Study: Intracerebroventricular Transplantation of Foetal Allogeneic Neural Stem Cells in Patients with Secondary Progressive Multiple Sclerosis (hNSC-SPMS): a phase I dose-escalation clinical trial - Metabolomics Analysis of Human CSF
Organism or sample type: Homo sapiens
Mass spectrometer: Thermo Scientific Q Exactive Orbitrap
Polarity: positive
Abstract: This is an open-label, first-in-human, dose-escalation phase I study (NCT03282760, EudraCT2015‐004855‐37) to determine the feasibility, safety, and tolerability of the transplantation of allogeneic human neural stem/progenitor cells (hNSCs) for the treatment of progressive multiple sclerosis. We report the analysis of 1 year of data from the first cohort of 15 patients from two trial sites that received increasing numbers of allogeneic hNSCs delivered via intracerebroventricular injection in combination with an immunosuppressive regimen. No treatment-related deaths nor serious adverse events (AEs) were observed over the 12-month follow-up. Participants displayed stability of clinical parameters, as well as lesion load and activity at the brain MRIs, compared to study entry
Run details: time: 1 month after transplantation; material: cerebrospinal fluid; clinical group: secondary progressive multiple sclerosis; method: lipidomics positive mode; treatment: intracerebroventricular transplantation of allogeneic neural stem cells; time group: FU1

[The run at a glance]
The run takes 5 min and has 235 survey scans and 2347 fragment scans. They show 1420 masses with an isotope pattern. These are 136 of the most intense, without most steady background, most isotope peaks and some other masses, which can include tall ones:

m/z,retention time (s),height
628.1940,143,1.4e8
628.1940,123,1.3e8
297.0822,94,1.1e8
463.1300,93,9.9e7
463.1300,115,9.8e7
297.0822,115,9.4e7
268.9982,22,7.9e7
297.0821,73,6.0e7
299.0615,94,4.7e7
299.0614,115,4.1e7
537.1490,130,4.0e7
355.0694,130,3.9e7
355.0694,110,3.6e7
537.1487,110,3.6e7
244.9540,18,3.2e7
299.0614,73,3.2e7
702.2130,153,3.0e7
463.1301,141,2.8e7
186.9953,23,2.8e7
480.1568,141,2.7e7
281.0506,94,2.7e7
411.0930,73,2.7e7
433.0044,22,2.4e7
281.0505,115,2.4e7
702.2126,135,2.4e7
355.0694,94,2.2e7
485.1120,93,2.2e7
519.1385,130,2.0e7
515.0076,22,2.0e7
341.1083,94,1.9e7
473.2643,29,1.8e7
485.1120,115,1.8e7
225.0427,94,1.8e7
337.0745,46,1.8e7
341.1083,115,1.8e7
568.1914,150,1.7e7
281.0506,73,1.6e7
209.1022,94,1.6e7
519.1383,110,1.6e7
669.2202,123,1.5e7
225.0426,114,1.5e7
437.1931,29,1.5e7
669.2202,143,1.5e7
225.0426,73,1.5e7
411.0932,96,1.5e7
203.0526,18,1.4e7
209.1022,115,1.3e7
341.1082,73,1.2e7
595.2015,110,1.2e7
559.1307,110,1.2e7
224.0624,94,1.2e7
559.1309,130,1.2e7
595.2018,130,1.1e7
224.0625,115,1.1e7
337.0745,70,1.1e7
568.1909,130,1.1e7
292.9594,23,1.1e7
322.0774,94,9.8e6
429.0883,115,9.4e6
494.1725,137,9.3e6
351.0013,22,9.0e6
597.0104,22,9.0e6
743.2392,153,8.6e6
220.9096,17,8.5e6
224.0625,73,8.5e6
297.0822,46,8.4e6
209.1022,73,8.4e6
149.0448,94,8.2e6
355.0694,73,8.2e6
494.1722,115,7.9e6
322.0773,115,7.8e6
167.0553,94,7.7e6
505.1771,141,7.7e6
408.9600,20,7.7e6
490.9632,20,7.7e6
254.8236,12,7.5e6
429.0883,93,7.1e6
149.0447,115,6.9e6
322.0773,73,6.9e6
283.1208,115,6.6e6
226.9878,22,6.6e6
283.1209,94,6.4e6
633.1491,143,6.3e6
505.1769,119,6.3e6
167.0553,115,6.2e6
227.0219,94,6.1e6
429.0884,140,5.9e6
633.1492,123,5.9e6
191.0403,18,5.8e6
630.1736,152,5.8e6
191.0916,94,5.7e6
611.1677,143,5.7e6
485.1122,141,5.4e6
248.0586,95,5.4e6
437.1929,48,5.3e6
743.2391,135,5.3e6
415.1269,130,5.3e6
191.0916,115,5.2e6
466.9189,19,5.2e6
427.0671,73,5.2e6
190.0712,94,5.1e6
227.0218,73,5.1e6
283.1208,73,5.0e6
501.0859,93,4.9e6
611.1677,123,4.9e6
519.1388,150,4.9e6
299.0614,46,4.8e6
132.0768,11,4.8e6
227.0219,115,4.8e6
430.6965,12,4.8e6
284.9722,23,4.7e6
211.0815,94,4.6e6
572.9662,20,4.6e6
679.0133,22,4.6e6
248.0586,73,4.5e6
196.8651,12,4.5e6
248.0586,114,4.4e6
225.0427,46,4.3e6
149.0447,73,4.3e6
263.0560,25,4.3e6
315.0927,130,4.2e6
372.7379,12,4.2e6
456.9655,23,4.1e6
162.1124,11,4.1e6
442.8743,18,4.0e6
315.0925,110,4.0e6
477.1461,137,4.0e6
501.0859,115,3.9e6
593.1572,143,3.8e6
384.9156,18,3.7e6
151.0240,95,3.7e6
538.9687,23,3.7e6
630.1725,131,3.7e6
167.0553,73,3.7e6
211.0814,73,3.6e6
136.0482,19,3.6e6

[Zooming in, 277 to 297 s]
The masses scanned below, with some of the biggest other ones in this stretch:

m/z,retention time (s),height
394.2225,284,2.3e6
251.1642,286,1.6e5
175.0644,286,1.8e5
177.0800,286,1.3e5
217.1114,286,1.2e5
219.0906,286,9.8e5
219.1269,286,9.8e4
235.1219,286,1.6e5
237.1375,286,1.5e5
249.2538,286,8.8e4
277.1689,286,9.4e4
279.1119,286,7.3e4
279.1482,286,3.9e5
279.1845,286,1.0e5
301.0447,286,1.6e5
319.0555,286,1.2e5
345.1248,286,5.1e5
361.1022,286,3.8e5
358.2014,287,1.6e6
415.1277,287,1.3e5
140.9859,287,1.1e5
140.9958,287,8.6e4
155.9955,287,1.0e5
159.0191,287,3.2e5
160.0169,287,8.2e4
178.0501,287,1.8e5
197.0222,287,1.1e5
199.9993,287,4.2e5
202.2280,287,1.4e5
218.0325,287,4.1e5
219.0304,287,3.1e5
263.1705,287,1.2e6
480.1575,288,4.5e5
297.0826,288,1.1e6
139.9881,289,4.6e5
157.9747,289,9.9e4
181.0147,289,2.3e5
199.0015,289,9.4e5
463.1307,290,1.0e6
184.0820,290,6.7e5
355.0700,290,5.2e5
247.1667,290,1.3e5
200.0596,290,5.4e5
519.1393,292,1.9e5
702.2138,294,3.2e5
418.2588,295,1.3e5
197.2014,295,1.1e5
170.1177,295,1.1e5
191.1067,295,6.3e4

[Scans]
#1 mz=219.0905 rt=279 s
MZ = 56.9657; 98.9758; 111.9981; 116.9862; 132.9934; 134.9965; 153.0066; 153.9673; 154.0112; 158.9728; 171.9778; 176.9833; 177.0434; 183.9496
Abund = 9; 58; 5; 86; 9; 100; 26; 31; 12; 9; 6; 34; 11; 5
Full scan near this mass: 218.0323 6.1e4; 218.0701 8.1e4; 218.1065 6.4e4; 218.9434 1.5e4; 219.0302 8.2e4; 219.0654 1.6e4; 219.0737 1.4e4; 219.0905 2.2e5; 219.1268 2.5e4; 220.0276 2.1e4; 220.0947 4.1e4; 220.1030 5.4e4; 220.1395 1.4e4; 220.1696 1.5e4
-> Reads as calcium adduct ion (CaC8H19O4+). Confidence 0.91.

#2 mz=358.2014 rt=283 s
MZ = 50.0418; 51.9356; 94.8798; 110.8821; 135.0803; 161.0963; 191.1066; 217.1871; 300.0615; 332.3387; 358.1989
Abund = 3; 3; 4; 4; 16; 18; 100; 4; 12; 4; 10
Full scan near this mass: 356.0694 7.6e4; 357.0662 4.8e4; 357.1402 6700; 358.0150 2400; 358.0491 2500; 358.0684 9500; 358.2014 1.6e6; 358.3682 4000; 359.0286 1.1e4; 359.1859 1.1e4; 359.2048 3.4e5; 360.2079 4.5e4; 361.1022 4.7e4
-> [M+NH4]+ of C21H24O4, probably Bisphenol A diglycidyl ether, CC(C)(c1ccc(OCC2CO2)cc1)c1ccc(OCC2CO2)cc1. Confidence 0.88. Likely class: Benzene and substituted derivatives.
Annotated peaks: 358.1989 C21H28NO4+ (precursor); 191.1066 C12H15O2+; 161.0963 C11H13O+; 135.0803 C9H11O+
Candidates for C21H24O4 [M+NH4]+, with the chance of each: 88% Bisphenol A diglycidyl ether, CC(C)(c1ccc(OCC2CO2)cc1)c1ccc(OCC2CO2)cc1; 12% other

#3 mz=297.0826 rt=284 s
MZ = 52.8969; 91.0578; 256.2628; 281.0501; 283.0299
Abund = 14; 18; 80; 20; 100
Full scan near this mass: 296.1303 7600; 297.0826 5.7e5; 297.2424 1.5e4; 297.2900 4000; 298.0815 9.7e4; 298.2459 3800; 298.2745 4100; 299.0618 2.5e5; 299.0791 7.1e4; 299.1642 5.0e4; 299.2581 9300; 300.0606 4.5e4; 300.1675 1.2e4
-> Likely metal adduct ion. Confidence 0.76.

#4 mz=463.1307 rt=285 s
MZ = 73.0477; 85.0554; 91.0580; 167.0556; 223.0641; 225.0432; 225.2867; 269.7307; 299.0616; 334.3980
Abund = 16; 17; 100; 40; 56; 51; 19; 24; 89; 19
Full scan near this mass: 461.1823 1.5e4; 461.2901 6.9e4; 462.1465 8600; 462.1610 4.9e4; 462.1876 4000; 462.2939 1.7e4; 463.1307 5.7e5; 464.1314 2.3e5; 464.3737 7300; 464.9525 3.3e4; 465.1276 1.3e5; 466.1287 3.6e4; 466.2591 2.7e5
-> Likely siloxane background ion. Confidence 0.90.

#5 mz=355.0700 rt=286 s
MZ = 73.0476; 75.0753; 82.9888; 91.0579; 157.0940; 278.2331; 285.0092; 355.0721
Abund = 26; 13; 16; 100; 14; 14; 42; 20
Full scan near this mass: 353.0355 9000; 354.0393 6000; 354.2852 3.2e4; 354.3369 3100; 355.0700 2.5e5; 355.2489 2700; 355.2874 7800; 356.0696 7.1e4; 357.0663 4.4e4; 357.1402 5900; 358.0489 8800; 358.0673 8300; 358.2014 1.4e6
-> Likely siloxane background ion. Confidence 0.95.

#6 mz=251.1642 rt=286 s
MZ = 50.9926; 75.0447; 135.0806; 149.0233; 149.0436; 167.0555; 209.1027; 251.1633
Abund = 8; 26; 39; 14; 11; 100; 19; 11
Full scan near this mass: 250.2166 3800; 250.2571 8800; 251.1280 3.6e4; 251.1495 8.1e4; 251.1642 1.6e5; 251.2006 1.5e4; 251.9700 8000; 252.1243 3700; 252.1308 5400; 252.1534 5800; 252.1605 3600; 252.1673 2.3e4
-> Ion formula probably C15H23O3+. May be an in-source fragment. Some main peaks are unassigned, so the spectrum may be mixed.

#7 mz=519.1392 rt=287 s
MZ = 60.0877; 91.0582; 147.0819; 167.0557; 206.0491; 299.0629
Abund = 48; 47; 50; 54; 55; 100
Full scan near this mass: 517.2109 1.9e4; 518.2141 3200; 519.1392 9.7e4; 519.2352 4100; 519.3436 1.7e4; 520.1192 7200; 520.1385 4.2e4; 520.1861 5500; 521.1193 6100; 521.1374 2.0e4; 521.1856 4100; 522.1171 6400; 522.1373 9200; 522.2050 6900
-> Likely siloxane background ion. A better scan would help confirm this. Confidence 0.93.

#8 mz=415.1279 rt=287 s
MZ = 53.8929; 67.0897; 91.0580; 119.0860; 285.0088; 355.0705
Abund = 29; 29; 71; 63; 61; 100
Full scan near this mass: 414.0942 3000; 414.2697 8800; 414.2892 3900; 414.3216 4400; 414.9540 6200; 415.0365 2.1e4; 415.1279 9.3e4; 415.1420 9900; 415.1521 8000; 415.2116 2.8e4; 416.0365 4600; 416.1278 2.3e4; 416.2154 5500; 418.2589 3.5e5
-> Likely siloxane background ion. Confidence 0.95.

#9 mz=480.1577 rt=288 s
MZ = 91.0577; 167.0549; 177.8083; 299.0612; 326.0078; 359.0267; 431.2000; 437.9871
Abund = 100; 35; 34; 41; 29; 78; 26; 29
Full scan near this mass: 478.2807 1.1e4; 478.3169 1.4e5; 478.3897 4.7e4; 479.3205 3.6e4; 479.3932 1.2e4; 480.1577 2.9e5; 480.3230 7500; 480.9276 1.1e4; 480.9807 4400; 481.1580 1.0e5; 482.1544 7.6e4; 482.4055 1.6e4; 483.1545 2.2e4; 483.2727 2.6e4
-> Likely siloxane background ion. Confidence 0.95.

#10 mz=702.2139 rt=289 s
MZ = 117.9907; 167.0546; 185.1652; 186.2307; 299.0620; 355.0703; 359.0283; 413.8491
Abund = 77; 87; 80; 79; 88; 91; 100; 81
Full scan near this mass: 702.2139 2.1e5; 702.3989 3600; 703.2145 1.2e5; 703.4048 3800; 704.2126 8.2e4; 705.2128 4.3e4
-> Likely siloxane background ion. A better scan would help confirm this. Confidence 0.93.

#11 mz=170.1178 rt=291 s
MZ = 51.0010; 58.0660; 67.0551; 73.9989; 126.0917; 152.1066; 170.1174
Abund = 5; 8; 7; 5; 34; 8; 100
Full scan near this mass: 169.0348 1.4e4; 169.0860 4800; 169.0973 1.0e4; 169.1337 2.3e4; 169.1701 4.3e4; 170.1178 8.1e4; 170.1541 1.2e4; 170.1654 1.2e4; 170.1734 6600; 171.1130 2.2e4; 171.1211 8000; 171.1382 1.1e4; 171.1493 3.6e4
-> C9H16NO2+; most likely C9H15NO2 as [M+H]+. No structure assigned. Confidence 0.83.
Annotated peaks: 170.1174 C9H16NO2+ (precursor); 152.1066 C9H14NO+ (H2O lost); 126.0917 C7H12NO+ (C2H4O lost); 67.0551 C5H7+; 58.0660 C3H8N+
Candidates for C9H15NO2 [M+H]+, with the chance of each: 10% C#CCCCC(=O)NCCCO (in silico); 90% other

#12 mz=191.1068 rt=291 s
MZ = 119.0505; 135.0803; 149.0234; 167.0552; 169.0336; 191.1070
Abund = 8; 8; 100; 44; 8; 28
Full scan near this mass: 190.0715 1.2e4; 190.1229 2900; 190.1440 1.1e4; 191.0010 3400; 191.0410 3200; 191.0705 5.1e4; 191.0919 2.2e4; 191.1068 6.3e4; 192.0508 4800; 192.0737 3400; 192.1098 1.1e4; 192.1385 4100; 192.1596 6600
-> Composition C12H15O2+; not identified further. Another ion of the same compound would help confirm this. Some main peaks are unassigned, so the spectrum may be mixed. The spectrum may be mixed.

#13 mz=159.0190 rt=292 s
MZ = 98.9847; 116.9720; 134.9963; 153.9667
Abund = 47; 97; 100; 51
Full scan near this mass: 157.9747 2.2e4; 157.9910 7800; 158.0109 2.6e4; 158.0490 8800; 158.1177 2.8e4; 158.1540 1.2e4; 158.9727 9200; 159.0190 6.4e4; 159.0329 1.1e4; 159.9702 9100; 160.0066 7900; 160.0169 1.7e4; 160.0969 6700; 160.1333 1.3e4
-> Likely inorganic or metal-containing ion. Confidence 0.65.

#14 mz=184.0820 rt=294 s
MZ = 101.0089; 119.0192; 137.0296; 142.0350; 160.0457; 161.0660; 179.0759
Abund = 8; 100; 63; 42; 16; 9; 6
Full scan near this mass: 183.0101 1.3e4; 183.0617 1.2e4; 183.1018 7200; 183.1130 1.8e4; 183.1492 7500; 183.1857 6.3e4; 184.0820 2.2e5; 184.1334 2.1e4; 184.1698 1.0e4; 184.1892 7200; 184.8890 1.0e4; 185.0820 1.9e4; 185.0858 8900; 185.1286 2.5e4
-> Reads as magnesium adduct ion (MgC7H14NO3+). Confidence 0.67.

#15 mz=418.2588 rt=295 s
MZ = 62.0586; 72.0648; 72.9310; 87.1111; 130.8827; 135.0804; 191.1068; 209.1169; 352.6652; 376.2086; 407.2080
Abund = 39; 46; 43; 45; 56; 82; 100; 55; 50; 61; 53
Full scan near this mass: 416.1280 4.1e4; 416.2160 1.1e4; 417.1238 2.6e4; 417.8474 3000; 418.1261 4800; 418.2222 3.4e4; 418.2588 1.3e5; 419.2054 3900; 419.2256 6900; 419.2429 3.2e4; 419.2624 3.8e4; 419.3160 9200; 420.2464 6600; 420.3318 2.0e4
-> Composition C24H36NO5+; not identified further. A better scan would help confirm this.

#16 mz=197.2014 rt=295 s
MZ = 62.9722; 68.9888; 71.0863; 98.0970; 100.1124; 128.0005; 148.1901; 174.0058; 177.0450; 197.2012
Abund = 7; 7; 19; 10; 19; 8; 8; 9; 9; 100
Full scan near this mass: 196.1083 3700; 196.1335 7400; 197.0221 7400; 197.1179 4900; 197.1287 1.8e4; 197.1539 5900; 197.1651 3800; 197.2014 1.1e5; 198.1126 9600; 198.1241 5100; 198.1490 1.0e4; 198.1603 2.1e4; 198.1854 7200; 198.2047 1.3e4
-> Composition C12H25N2+; not identified further. A better scan would help confirm this.

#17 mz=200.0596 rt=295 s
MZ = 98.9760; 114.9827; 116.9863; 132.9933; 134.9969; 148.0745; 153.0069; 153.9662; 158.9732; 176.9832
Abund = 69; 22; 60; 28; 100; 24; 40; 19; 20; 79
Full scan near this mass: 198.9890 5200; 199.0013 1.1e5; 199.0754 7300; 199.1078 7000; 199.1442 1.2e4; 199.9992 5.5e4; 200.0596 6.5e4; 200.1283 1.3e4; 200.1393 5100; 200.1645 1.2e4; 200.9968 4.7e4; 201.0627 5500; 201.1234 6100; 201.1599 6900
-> Reads as calcium adduct ion (CaC8H13N2Na+). Confidence 0.68. The spectrum may be mixed.

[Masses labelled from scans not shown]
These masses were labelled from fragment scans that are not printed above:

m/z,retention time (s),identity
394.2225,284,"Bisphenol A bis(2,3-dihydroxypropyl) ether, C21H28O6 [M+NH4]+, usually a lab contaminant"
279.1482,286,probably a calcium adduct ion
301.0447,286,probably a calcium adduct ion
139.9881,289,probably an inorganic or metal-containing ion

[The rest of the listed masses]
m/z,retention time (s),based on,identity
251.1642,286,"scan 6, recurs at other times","tentatively C15H23O3+ (the spectrum may be mixed) (perhaps background, or a peak's tail)"
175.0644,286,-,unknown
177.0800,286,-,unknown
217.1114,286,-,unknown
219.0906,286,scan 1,probably a calcium adduct ion
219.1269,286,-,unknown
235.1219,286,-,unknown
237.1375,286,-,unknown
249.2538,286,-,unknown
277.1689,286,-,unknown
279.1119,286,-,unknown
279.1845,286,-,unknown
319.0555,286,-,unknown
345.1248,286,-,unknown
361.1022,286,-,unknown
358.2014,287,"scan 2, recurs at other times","likely Bisphenol A diglycidyl ether, C21H24O4 [M+NH4]+, usually a lab contaminant (perhaps background, or a peak's tail)"
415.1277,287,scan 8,probably a siloxane background ion
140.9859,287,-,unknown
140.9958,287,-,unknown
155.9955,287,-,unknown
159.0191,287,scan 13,probably an inorganic or metal-containing ion
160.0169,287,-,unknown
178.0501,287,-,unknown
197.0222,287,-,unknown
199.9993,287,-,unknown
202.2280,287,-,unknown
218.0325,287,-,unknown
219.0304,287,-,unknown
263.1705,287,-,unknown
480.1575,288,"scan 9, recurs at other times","probably a siloxane background ion (perhaps background, or a peak's tail)"
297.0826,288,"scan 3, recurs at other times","probably a metal adduct ion (perhaps background, or a peak's tail)"
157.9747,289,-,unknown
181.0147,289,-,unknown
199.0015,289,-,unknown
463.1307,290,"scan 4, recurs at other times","probably a siloxane background ion (perhaps background, or a peak's tail)"
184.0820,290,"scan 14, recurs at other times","probably a magnesium adduct ion (perhaps background, or a peak's tail)"
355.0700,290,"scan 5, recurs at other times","probably a siloxane background ion (perhaps background, or a peak's tail)"
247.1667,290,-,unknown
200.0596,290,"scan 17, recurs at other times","probably a calcium adduct ion (perhaps background, or a peak's tail)"
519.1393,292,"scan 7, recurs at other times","probably a siloxane background ion (perhaps background, or a peak's tail)"
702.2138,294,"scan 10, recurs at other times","probably a siloxane background ion (perhaps background, or a peak's tail)"
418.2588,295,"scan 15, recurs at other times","probably C24H36NO5+ (perhaps background, or a peak's tail)"
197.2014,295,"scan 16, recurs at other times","probably C12H25N2+ (perhaps background, or a peak's tail)"
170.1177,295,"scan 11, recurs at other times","probably C9H15NO2 [M+H]+ (perhaps background, or a peak's tail)"
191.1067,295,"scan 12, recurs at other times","probably C12H15O2+ (the spectrum may be mixed) (perhaps background, or a peak's tail)"